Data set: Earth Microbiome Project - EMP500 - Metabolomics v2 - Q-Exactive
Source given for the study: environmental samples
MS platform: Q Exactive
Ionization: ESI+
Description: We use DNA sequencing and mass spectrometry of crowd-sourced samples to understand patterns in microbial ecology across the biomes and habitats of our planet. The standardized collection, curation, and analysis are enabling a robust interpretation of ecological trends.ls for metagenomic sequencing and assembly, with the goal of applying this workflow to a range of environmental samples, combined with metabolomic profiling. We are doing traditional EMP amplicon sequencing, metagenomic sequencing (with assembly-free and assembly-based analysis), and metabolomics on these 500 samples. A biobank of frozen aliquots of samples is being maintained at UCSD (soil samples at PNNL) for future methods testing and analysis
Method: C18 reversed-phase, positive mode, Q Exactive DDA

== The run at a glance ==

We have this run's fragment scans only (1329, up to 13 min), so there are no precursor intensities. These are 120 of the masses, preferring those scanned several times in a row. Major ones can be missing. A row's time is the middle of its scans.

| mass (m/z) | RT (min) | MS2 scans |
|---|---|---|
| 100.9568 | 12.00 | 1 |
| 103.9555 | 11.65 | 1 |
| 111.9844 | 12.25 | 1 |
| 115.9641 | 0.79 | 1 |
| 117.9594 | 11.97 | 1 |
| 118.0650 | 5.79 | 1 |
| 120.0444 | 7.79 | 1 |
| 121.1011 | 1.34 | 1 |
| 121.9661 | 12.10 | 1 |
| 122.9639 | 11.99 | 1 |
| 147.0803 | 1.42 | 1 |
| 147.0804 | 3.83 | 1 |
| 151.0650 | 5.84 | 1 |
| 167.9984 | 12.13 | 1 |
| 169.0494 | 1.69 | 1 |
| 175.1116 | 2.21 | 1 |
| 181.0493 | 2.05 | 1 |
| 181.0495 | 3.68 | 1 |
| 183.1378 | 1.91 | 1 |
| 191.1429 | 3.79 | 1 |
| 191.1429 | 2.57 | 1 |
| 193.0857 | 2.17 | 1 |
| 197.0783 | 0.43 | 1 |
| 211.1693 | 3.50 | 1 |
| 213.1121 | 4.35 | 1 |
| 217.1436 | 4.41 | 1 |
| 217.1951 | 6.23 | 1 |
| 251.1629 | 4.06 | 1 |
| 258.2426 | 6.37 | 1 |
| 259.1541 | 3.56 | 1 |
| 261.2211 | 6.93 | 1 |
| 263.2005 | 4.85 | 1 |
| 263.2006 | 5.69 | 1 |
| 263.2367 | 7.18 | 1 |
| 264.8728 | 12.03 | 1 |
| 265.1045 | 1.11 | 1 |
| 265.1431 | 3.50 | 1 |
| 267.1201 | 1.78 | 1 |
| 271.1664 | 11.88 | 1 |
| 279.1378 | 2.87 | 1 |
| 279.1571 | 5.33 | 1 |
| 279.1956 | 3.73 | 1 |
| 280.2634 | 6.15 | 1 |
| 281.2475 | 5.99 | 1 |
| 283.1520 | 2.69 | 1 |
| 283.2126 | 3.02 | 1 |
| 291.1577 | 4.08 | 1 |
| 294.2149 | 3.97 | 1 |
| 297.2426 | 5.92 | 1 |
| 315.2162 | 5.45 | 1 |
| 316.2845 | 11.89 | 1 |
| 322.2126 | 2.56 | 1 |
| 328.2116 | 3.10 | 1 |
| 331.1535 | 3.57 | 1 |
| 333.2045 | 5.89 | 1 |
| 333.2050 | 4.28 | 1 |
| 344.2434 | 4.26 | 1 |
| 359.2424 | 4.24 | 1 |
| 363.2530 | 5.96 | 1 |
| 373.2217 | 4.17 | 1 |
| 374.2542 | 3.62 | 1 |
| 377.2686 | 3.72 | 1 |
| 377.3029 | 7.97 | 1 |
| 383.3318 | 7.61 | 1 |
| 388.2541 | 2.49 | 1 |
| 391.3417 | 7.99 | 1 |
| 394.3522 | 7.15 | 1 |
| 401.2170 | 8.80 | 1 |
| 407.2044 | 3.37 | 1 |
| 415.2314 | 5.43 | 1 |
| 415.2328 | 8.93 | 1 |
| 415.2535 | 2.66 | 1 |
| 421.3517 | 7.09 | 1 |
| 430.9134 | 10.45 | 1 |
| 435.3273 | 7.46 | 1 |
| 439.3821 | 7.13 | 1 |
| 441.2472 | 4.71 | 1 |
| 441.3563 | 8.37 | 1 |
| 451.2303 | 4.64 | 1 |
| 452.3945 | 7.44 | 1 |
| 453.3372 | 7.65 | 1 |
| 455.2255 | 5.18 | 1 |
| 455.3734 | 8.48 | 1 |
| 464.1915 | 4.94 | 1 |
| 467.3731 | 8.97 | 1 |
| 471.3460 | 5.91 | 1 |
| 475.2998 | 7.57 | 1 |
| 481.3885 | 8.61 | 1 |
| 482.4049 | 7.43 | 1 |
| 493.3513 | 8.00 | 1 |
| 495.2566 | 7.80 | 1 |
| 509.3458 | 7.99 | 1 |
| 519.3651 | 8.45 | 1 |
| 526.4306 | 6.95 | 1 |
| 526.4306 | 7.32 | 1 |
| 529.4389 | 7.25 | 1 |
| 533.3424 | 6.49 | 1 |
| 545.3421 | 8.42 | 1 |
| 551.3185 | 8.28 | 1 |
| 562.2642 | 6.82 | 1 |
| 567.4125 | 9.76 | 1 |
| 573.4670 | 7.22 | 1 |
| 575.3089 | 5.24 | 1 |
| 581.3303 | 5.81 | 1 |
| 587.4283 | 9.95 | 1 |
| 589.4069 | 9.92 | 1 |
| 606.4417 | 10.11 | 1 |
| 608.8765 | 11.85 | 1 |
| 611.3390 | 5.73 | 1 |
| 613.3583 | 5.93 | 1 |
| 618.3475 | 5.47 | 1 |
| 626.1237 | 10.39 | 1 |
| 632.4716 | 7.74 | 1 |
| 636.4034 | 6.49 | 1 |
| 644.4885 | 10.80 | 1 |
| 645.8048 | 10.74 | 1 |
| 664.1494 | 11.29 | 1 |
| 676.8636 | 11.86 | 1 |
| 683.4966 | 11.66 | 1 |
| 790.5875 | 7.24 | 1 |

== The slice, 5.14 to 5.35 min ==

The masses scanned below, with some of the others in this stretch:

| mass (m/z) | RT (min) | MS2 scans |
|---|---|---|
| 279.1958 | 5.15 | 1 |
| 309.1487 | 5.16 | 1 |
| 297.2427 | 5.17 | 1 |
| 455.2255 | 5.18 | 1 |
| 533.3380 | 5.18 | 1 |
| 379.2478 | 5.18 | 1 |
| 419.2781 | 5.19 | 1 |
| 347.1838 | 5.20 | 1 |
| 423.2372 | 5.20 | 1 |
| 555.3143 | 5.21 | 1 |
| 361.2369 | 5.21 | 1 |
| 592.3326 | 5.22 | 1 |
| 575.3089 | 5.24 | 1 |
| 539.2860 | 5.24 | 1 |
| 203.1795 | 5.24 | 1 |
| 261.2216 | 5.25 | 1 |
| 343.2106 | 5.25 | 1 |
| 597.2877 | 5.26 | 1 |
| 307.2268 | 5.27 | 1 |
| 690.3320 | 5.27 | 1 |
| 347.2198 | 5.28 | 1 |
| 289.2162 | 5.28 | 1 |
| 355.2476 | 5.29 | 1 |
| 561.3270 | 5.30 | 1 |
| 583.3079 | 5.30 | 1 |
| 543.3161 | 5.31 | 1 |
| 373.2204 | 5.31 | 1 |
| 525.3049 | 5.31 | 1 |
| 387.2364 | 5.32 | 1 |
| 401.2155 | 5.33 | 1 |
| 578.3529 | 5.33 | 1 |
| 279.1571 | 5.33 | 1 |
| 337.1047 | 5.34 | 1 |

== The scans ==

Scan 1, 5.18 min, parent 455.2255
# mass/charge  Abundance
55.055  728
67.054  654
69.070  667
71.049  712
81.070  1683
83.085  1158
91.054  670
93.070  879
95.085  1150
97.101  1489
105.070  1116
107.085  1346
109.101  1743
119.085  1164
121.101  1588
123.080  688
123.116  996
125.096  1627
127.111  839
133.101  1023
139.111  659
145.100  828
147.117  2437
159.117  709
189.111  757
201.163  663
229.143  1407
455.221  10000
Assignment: Low-mass fragments fit 159.117 C12H15+, 147.117 C11H15+, 145.100 C11H13+, 133.101 C10H13+, 125.096 C8H13O+, 123.116 C9H15+, 119.085 C9H11+, 109.101 C8H13+, 107.085 C8H11+, 105.070 C8H9+, 97.101 C7H13+, 95.085 C7H11+, 93.070 C7H9+, 91.054 C7H7+, 83.085 C6H11+, 81.070 C6H9+, 71.049 C4H7O+, 69.070 C5H9+, 67.054 C5H7+, 55.055 C4H7+. Often a marker: 91.054 (benzyl or tropylium); isomers are possible. Formula candidates: C21H36NaO9+ 0.10.

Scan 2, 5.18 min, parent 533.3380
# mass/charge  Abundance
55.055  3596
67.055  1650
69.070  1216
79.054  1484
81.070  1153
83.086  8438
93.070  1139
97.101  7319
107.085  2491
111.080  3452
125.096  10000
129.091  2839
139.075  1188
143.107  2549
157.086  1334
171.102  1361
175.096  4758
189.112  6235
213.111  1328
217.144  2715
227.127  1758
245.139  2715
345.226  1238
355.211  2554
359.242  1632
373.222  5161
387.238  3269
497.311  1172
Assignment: Low-mass fragments fit 171.102 C9H15O3+, 157.086 C8H13O3+, 143.107 C8H15O2+, 129.091 C7H13O2+, 125.096 C8H13O+, 111.080 C7H11O+, 107.085 C8H11+, 97.101 C7H13+, 93.070 C7H9+, 83.086 C6H11+, 81.070 C6H9+, 79.054 C6H7+, 69.070 C5H9+, 67.055 C5H7+, 55.055 C4H7+.

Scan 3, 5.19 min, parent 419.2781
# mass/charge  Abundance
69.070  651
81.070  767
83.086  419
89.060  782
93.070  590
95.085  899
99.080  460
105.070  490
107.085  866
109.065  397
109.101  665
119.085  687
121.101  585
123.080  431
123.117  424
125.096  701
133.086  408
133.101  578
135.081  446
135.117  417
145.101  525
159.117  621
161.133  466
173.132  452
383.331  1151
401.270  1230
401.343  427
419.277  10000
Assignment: Ion formula probably C23H40NaO5+. A better scan would help confirm this.
Assigned peaks:
  69.070 C5H9+
  81.070 C6H9+
  83.086 C6H11+
  93.070 C7H9+
  95.085 C7H11+
  99.080 C6H11O+
  105.070 C8H9+
  107.085 C8H11+
  109.065 C7H9O+
  109.101 C8H13+
  119.085 C9H11+
  123.080 C8H11O+
  123.117 C9H15+
  125.096 C8H13O+
  133.101 C10H13+
  135.081 C9H11O+
  135.117 C10H15+
  145.101 C11H13+
  159.117 C12H15+
  161.133 C12H17+
  173.132 C13H17+
  419.277 precursor

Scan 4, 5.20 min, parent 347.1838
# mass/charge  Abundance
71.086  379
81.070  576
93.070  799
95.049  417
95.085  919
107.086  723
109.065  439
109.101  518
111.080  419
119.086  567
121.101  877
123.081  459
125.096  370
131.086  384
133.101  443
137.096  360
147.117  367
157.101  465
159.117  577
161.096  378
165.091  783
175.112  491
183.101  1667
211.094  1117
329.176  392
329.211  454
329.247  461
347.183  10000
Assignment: Low-mass fragments fit 159.117 C12H15+, 157.101 C12H13+, 147.117 C11H15+, 137.096 C9H13O+, 133.101 C10H13+, 131.086 C10H11+, 125.096 C8H13O+, 123.081 C8H11O+, 119.086 C9H11+, 111.080 C7H11O+, 109.101 C8H13+, 109.065 C7H9O+, 107.086 C8H11+, 95.085 C7H11+, 95.049 C6H7O+, 93.070 C7H9+, 81.070 C6H9+, 71.086 C5H11+.

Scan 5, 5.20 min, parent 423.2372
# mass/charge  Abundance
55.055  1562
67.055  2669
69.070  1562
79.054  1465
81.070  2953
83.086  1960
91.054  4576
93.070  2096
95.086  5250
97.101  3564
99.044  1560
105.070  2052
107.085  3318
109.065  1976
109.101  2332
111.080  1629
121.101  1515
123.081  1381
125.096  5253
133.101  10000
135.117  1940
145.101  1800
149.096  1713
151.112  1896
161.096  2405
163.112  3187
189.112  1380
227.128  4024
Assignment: Formula candidates: C23H35O7+ 0.83. If right, neutral C23H34O7, [M+H]+. Under C23H35O7+: assigned product ions: 227.128 C12H19O4+, 189.112 C9H17O4+, 163.112 C11H15O+, 161.096 C11H13O+, 151.112 C10H15O+, 149.096 C10H13O+, 145.101 C11H13+, 135.117 C10H15+, 133.101 C10H13+, 125.096 C8H13O+, 123.081 C8H11O+, 111.080 C7H11O+, 109.101 C8H13+, 109.065 C7H9O+, 107.085 C8H11+, 105.070 C8H9+, 99.044 C5H7O2+, 97.101 C7H13+, 95.086 C7H11+, 93.070 C7H9+, 91.054 C7H7+, 83.086 C6H11+, 81.070 C6H9+, 79.054 C6H7+, 69.070 C5H9+, 67.055 C5H7+, 55.055 C4H7+.

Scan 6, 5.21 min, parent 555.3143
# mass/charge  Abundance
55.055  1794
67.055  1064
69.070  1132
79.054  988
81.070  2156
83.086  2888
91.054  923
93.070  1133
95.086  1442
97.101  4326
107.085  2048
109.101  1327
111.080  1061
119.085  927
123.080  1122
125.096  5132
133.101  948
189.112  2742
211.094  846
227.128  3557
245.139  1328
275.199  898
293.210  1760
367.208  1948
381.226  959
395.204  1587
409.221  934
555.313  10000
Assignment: Ion formula probably C27H48NaO10+.
Assigned peaks:
  55.055 C4H7+
  67.055 C5H7+
  69.070 C5H9+
  79.054 C6H7+
  81.070 C6H9+
  83.086 C6H11+
  91.054 C7H7+
  93.070 C7H9+
  95.086 C7H11+
  97.101 C7H13+
  107.085 C8H11+
  109.101 C8H13+
  111.080 C7H11O+
  119.085 C9H11+
  123.080 C8H11O+
  125.096 C8H13O+
  133.101 C10H13+
  189.112 C9H17O4+
  211.094 C9H16NaO4+
  227.128 C12H19O4+
  245.139 C12H21O5+
  275.199 C16H28NaO2+
  293.210 C18H29O3+
  367.208 C18H32NaO6+
  395.204 C19H32NaO7+
  555.313 precursor

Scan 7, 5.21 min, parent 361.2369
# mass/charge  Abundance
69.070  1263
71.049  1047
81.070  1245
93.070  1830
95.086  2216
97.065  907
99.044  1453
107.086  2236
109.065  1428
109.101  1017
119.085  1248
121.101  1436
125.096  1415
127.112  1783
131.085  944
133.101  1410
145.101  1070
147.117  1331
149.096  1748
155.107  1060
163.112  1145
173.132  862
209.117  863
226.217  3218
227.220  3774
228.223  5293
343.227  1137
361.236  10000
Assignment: C22H33O4+; most likely C22H32O4 as [M+H]+. No structure assigned.
Assigned peaks:
  69.070 C5H9+
  71.049 C4H7O+
  81.070 C6H9+
  93.070 C7H9+
  95.086 C7H11+
  97.065 C6H9O+
  99.044 C5H7O2+
  107.086 C8H11+
  109.065 C7H9O+
  109.101 C8H13+
  119.085 C9H11+
  125.096 C8H13O+
  127.112 C8H15O+
  131.085 C10H11+
  133.101 C10H13+
  145.101 C11H13+
  147.117 C11H15+
  149.096 C10H13O+
  155.107 C9H15O2+
  163.112 C11H15O+
  173.132 C13H17+
  209.117 C12H17O3+
  343.227 C22H31O3+ (loss of H2O)
  361.236 precursor

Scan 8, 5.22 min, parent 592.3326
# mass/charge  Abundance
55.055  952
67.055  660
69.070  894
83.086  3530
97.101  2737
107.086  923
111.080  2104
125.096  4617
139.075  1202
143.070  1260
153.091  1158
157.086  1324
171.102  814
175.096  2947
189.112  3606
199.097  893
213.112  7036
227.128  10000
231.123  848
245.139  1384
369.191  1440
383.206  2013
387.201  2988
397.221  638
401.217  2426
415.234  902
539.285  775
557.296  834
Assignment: Ion formula probably C28H50NO12+.
Assigned peaks:
  55.055 C4H7+
  67.055 C5H7+
  69.070 C5H9+
  83.086 C6H11+
  97.101 C7H13+
  107.086 C8H11+
  111.080 C7H11O+
  125.096 C8H13O+
  139.075 C8H11O2+
  143.070 C7H11O3+
  153.091 C9H13O2+
  157.086 C8H13O3+
  171.102 C9H15O3+
  175.096 C8H15O4+
  189.112 C9H17O4+
  199.097 C10H15O4+
  213.112 C11H17O4+
  227.128 C12H19O4+
  231.123 C11H19O5+
  245.139 C12H21O5+
  369.191 C19H29O7+
  383.206 C20H31O7+
  387.201 C19H31O8+
  397.221 C21H33O7+
  401.217 C20H33O8+
  415.234 C21H35O8+
  539.285 C28H43O10+ (loss of 2 H2O + NH3)
  557.296 C28H45O11+ (loss of H2O + NH3)

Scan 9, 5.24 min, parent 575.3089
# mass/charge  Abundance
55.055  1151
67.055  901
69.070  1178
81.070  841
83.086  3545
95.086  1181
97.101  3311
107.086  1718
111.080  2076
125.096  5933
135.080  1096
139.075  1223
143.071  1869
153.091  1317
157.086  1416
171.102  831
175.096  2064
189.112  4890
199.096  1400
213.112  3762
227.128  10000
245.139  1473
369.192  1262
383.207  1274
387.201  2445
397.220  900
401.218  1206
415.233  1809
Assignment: Ion formula probably C28H47O12+.
Assigned peaks:
  55.055 C4H7+
  67.055 C5H7+
  69.070 C5H9+
  81.070 C6H9+
  83.086 C6H11+
  95.086 C7H11+
  97.101 C7H13+
  107.086 C8H11+
  111.080 C7H11O+
  125.096 C8H13O+
  135.080 C9H11O+
  139.075 C8H11O2+
  143.071 C7H11O3+
  153.091 C9H13O2+
  157.086 C8H13O3+
  171.102 C9H15O3+
  175.096 C8H15O4+
  189.112 C9H17O4+
  199.096 C10H15O4+
  213.112 C11H17O4+
  227.128 C12H19O4+
  245.139 C12H21O5+
  369.192 C19H29O7+
  383.207 C20H31O7+
  387.201 C19H31O8+
  401.218 C20H33O8+
  415.233 C21H35O8+

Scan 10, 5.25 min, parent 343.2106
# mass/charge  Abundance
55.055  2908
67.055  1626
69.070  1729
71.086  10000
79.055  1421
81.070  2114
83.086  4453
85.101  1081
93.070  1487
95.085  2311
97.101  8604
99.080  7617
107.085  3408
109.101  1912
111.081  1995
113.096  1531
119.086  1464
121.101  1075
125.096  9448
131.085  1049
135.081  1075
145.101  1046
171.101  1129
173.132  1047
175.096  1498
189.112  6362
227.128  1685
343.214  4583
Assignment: Ion formula probably C18H31O6+. This ion alone may not settle the call.
Assigned peaks:
  55.055 C4H7+
  67.055 C5H7+
  69.070 C5H9+
  71.086 C5H11+
  79.055 C6H7+
  81.070 C6H9+
  83.086 C6H11+
  85.101 C6H13+
  93.070 C7H9+
  95.085 C7H11+
  97.101 C7H13+
  99.080 C6H11O+
  107.085 C8H11+
  109.101 C8H13+
  111.081 C7H11O+
  113.096 C7H13O+
  119.086 C9H11+
  125.096 C8H13O+
  131.085 C10H11+
  135.081 C9H11O+
  145.101 C11H13+
  171.101 C9H15O3+
  173.132 C13H17+
  175.096 C8H15O4+
  189.112 C9H17O4+
  227.128 C12H19O4+
  343.214 precursor

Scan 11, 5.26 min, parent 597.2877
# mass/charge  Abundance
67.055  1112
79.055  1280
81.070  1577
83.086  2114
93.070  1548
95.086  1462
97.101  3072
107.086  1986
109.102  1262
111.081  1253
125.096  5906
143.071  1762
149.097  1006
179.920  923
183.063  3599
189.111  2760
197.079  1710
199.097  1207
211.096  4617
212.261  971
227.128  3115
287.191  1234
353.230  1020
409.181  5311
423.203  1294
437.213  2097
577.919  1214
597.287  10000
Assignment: Ion formula probably C28H46NaO12+.
Assigned peaks:
  67.055 C5H7+
  79.055 C6H7+
  81.070 C6H9+
  83.086 C6H11+
  93.070 C7H9+
  95.086 C7H11+
  97.101 C7H13+
  107.086 C8H11+
  109.102 C8H13+
  111.081 C7H11O+
  125.096 C8H13O+
  143.071 C7H11O3+
  183.063 C7H12NaO4+
  189.111 C9H17O4+
  197.079 C8H14NaO4+
  199.097 C10H15O4+
  211.096 C11H15O4+
  227.128 C12H19O4+
  353.230 C18H34NaO5+
  423.203 C22H31O8+
  597.287 precursor

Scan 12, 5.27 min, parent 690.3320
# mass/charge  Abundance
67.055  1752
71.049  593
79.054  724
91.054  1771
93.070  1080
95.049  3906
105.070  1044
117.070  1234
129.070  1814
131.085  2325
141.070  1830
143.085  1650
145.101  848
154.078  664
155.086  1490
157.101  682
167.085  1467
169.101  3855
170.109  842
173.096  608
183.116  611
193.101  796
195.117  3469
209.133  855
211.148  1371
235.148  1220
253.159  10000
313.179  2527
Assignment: C32H52NO15+; most likely C32H48O15 as [M+NH4]+. No structure assigned.
Assigned peaks:
  67.055 C5H7+
  71.049 C4H7O+
  79.054 C6H7+
  91.054 C7H7+
  93.070 C7H9+
  95.049 C6H7O+
  105.070 C8H9+
  117.070 C9H9+
  129.070 C10H9+
  131.085 C10H11+
  141.070 C11H9+
  143.085 C11H11+
  145.101 C11H13+
  155.086 C12H11+
  157.101 C12H13+
  167.085 C13H11+
  169.101 C13H13+
  173.096 C12H13O+
  183.116 C14H15+
  193.101 C15H13+
  195.117 C15H15+
  209.133 C16H17+
  211.148 C16H19+
  235.148 C18H19+
  253.159 C18H21O+
  313.179 C20H25O3+

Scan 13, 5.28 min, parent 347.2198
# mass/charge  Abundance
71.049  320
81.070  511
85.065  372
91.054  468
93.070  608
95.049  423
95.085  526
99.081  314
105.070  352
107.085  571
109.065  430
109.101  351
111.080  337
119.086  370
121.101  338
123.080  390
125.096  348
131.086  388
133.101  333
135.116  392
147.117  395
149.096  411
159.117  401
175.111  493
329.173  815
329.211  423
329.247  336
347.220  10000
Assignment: Ion formula probably C21H31O4+.
Assigned peaks:
  71.049 C4H7O+
  81.070 C6H9+
  85.065 C5H9O+
  91.054 C7H7+
  93.070 C7H9+
  95.049 C6H7O+
  95.085 C7H11+
  99.081 C6H11O+
  105.070 C8H9+
  107.085 C8H11+
  109.065 C7H9O+
  109.101 C8H13+
  111.080 C7H11O+
  119.086 C9H11+
  123.080 C8H11O+
  125.096 C8H13O+
  131.086 C10H11+
  133.101 C10H13+
  135.116 C10H15+
  147.117 C11H15+
  149.096 C10H13O+
  159.117 C12H15+
  175.111 C12H15O+
  329.211 C21H29O3+ (loss of H2O)
  347.220 precursor

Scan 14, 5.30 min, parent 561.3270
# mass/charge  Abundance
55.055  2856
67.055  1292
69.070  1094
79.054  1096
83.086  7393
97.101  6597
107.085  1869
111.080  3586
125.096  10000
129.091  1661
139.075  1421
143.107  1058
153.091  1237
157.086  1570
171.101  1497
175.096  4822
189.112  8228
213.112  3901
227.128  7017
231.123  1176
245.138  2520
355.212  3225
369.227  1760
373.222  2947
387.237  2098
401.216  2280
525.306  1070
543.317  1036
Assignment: Ion formula probably C28H49O11+.
Assigned peaks:
  55.055 C4H7+
  67.055 C5H7+
  69.070 C5H9+
  79.054 C6H7+
  83.086 C6H11+
  97.101 C7H13+
  107.085 C8H11+
  111.080 C7H11O+
  125.096 C8H13O+
  129.091 C7H13O2+
  139.075 C8H11O2+
  143.107 C8H15O2+
  153.091 C9H13O2+
  157.086 C8H13O3+
  171.101 C9H15O3+
  175.096 C8H15O4+
  189.112 C9H17O4+
  213.112 C11H17O4+
  227.128 C12H19O4+
  231.123 C11H19O5+
  245.138 C12H21O5+
  355.212 C19H31O6+
  369.227 C20H33O6+
  373.222 C19H33O7+
  387.237 C20H35O7+
  401.216 C20H33O8+
  525.306 C28H45O9+ (loss of 2 H2O)
  543.317 C28H47O10+ (loss of H2O)

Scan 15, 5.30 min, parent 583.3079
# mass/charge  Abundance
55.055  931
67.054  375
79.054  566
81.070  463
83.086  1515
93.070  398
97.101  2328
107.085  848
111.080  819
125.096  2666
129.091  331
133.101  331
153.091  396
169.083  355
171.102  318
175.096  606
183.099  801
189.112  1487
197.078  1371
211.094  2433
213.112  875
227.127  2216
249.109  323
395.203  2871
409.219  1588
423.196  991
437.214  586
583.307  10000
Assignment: Ion formula probably C28H48NaO11+.
Assigned peaks:
  55.055 C4H7+
  67.054 C5H7+
  79.054 C6H7+
  81.070 C6H9+
  83.086 C6H11+
  93.070 C7H9+
  97.101 C7H13+
  107.085 C8H11+
  111.080 C7H11O+
  125.096 C8H13O+
  129.091 C7H13O2+
  133.101 C10H13+
  153.091 C9H13O2+
  169.083 C7H14NaO3+
  171.102 C9H15O3+
  175.096 C8H15O4+
  183.099 C8H16NaO3+
  189.112 C9H17O4+
  197.078 C8H14NaO4+
  211.094 C9H16NaO4+
  213.112 C11H17O4+
  227.127 C12H19O4+
  249.109 C12H18NaO4+
  395.203 C19H32NaO7+
  409.219 C20H34NaO7+
  437.214 C21H34NaO8+
  583.307 precursor

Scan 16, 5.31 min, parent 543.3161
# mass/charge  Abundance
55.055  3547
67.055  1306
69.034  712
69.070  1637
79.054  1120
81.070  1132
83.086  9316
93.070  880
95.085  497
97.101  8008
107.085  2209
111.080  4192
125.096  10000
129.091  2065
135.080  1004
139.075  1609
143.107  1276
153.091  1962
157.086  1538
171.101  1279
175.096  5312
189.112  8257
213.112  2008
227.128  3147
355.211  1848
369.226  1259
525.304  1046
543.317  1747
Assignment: Ion formula probably C28H47O10+. A better scan would help confirm this.
Assigned peaks:
  55.055 C4H7+
  67.055 C5H7+
  69.034 C4H5O+
  69.070 C5H9+
  79.054 C6H7+
  81.070 C6H9+
  83.086 C6H11+
  93.070 C7H9+
  95.085 C7H11+
  97.101 C7H13+
  107.085 C8H11+
  111.080 C7H11O+
  125.096 C8H13O+
  129.091 C7H13O2+
  135.080 C9H11O+
  139.075 C8H11O2+
  143.107 C8H15O2+
  153.091 C9H13O2+
  157.086 C8H13O3+
  171.101 C9H15O3+
  175.096 C8H15O4+
  189.112 C9H17O4+
  213.112 C11H17O4+
  227.128 C12H19O4+
  355.211 C19H31O6+
  369.226 C20H33O6+
  525.304 C28H45O9+ (loss of H2O)
  543.317 precursor

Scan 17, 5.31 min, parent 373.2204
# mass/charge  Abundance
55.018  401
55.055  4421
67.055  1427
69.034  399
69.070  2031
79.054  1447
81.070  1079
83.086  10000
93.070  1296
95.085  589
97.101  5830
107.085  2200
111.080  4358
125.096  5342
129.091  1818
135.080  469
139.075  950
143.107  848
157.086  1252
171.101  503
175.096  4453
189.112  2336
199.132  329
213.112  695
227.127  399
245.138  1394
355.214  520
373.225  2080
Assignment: Ion formula probably C19H33O7+.
Assigned peaks:
  55.018 C3H3O+
  55.055 C4H7+
  67.055 C5H7+
  69.070 C5H9+
  79.054 C6H7+
  81.070 C6H9+
  83.086 C6H11+
  93.070 C7H9+
  95.085 C7H11+
  97.101 C7H13+
  107.085 C8H11+
  111.080 C7H11O+
  125.096 C8H13O+
  129.091 C7H13O2+
  135.080 C9H11O+
  139.075 C8H11O2+
  143.107 C8H15O2+
  157.086 C8H13O3+
  171.101 C9H15O3+
  175.096 C8H15O4+
  189.112 C9H17O4+
  213.112 C11H17O4+
  245.138 C12H21O5+
  373.225 precursor

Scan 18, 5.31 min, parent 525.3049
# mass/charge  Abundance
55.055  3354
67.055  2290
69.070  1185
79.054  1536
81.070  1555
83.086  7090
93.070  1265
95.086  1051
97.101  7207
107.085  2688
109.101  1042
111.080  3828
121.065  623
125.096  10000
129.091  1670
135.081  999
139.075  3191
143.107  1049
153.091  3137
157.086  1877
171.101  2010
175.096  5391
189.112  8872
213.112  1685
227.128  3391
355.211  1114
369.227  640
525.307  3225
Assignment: Ion formula probably C28H45O9+. This ion alone may not settle the call.
Assigned peaks:
  55.055 C4H7+
  67.055 C5H7+
  69.070 C5H9+
  79.054 C6H7+
  81.070 C6H9+
  83.086 C6H11+
  93.070 C7H9+
  95.086 C7H11+
  97.101 C7H13+
  107.085 C8H11+
  109.101 C8H13+
  111.080 C7H11O+
  121.065 C8H9O+
  125.096 C8H13O+
  129.091 C7H13O2+
  135.081 C9H11O+
  139.075 C8H11O2+
  143.107 C8H15O2+
  153.091 C9H13O2+
  157.086 C8H13O3+
  171.101 C9H15O3+
  175.096 C8H15O4+
  189.112 C9H17O4+
  213.112 C11H17O4+
  227.128 C12H19O4+
  355.211 C19H31O6+
  369.227 C20H33O6+
  525.307 precursor

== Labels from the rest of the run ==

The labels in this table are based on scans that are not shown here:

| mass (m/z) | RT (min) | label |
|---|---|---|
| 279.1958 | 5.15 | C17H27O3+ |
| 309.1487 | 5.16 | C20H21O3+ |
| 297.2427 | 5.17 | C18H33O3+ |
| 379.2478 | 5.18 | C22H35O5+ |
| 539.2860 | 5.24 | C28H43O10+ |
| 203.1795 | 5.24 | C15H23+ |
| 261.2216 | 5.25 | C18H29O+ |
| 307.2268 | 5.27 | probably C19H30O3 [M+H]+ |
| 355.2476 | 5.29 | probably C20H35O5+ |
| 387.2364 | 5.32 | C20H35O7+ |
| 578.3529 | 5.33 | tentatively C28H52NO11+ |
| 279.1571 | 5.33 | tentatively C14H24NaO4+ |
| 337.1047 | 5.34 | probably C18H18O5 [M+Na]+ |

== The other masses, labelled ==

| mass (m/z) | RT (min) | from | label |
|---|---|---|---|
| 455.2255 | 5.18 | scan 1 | unlabelled |
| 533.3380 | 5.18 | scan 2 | unlabelled |
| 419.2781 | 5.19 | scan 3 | tentatively C23H40NaO5+ |
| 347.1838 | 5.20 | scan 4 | unlabelled |
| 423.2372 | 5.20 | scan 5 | unlabelled |
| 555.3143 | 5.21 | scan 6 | tentatively C27H48NaO10+ |
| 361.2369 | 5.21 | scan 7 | probably C22H32O4 [M+H]+ |
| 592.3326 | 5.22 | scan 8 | tentatively C28H50NO12+ |
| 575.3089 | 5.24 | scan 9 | tentatively C28H47O12+ |
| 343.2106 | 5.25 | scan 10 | tentatively C18H31O6+ |
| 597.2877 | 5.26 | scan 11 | tentatively C28H46NaO12+ |
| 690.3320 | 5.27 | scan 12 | probably C32H48O15 [M+NH4]+ |
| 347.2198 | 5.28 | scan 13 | tentatively C21H31O4+ |
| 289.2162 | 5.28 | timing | probably [M+H-H2O]+ of the molecule that gives 307.2268 (C19H30O3) |
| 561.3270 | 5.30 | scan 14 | tentatively C28H49O11+ |
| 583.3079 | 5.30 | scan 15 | tentatively C28H48NaO11+ |
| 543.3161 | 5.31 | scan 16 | tentatively C28H47O10+ |
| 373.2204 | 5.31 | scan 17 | tentatively C19H33O7+ |
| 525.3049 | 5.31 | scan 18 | tentatively C28H45O9+ |
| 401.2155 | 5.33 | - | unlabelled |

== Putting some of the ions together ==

- At 5.27 min, 2 masses probably come from one molecule, C19H30O3: 307.2268 [M+H]+ and 289.2162 [M+H-H2O]+.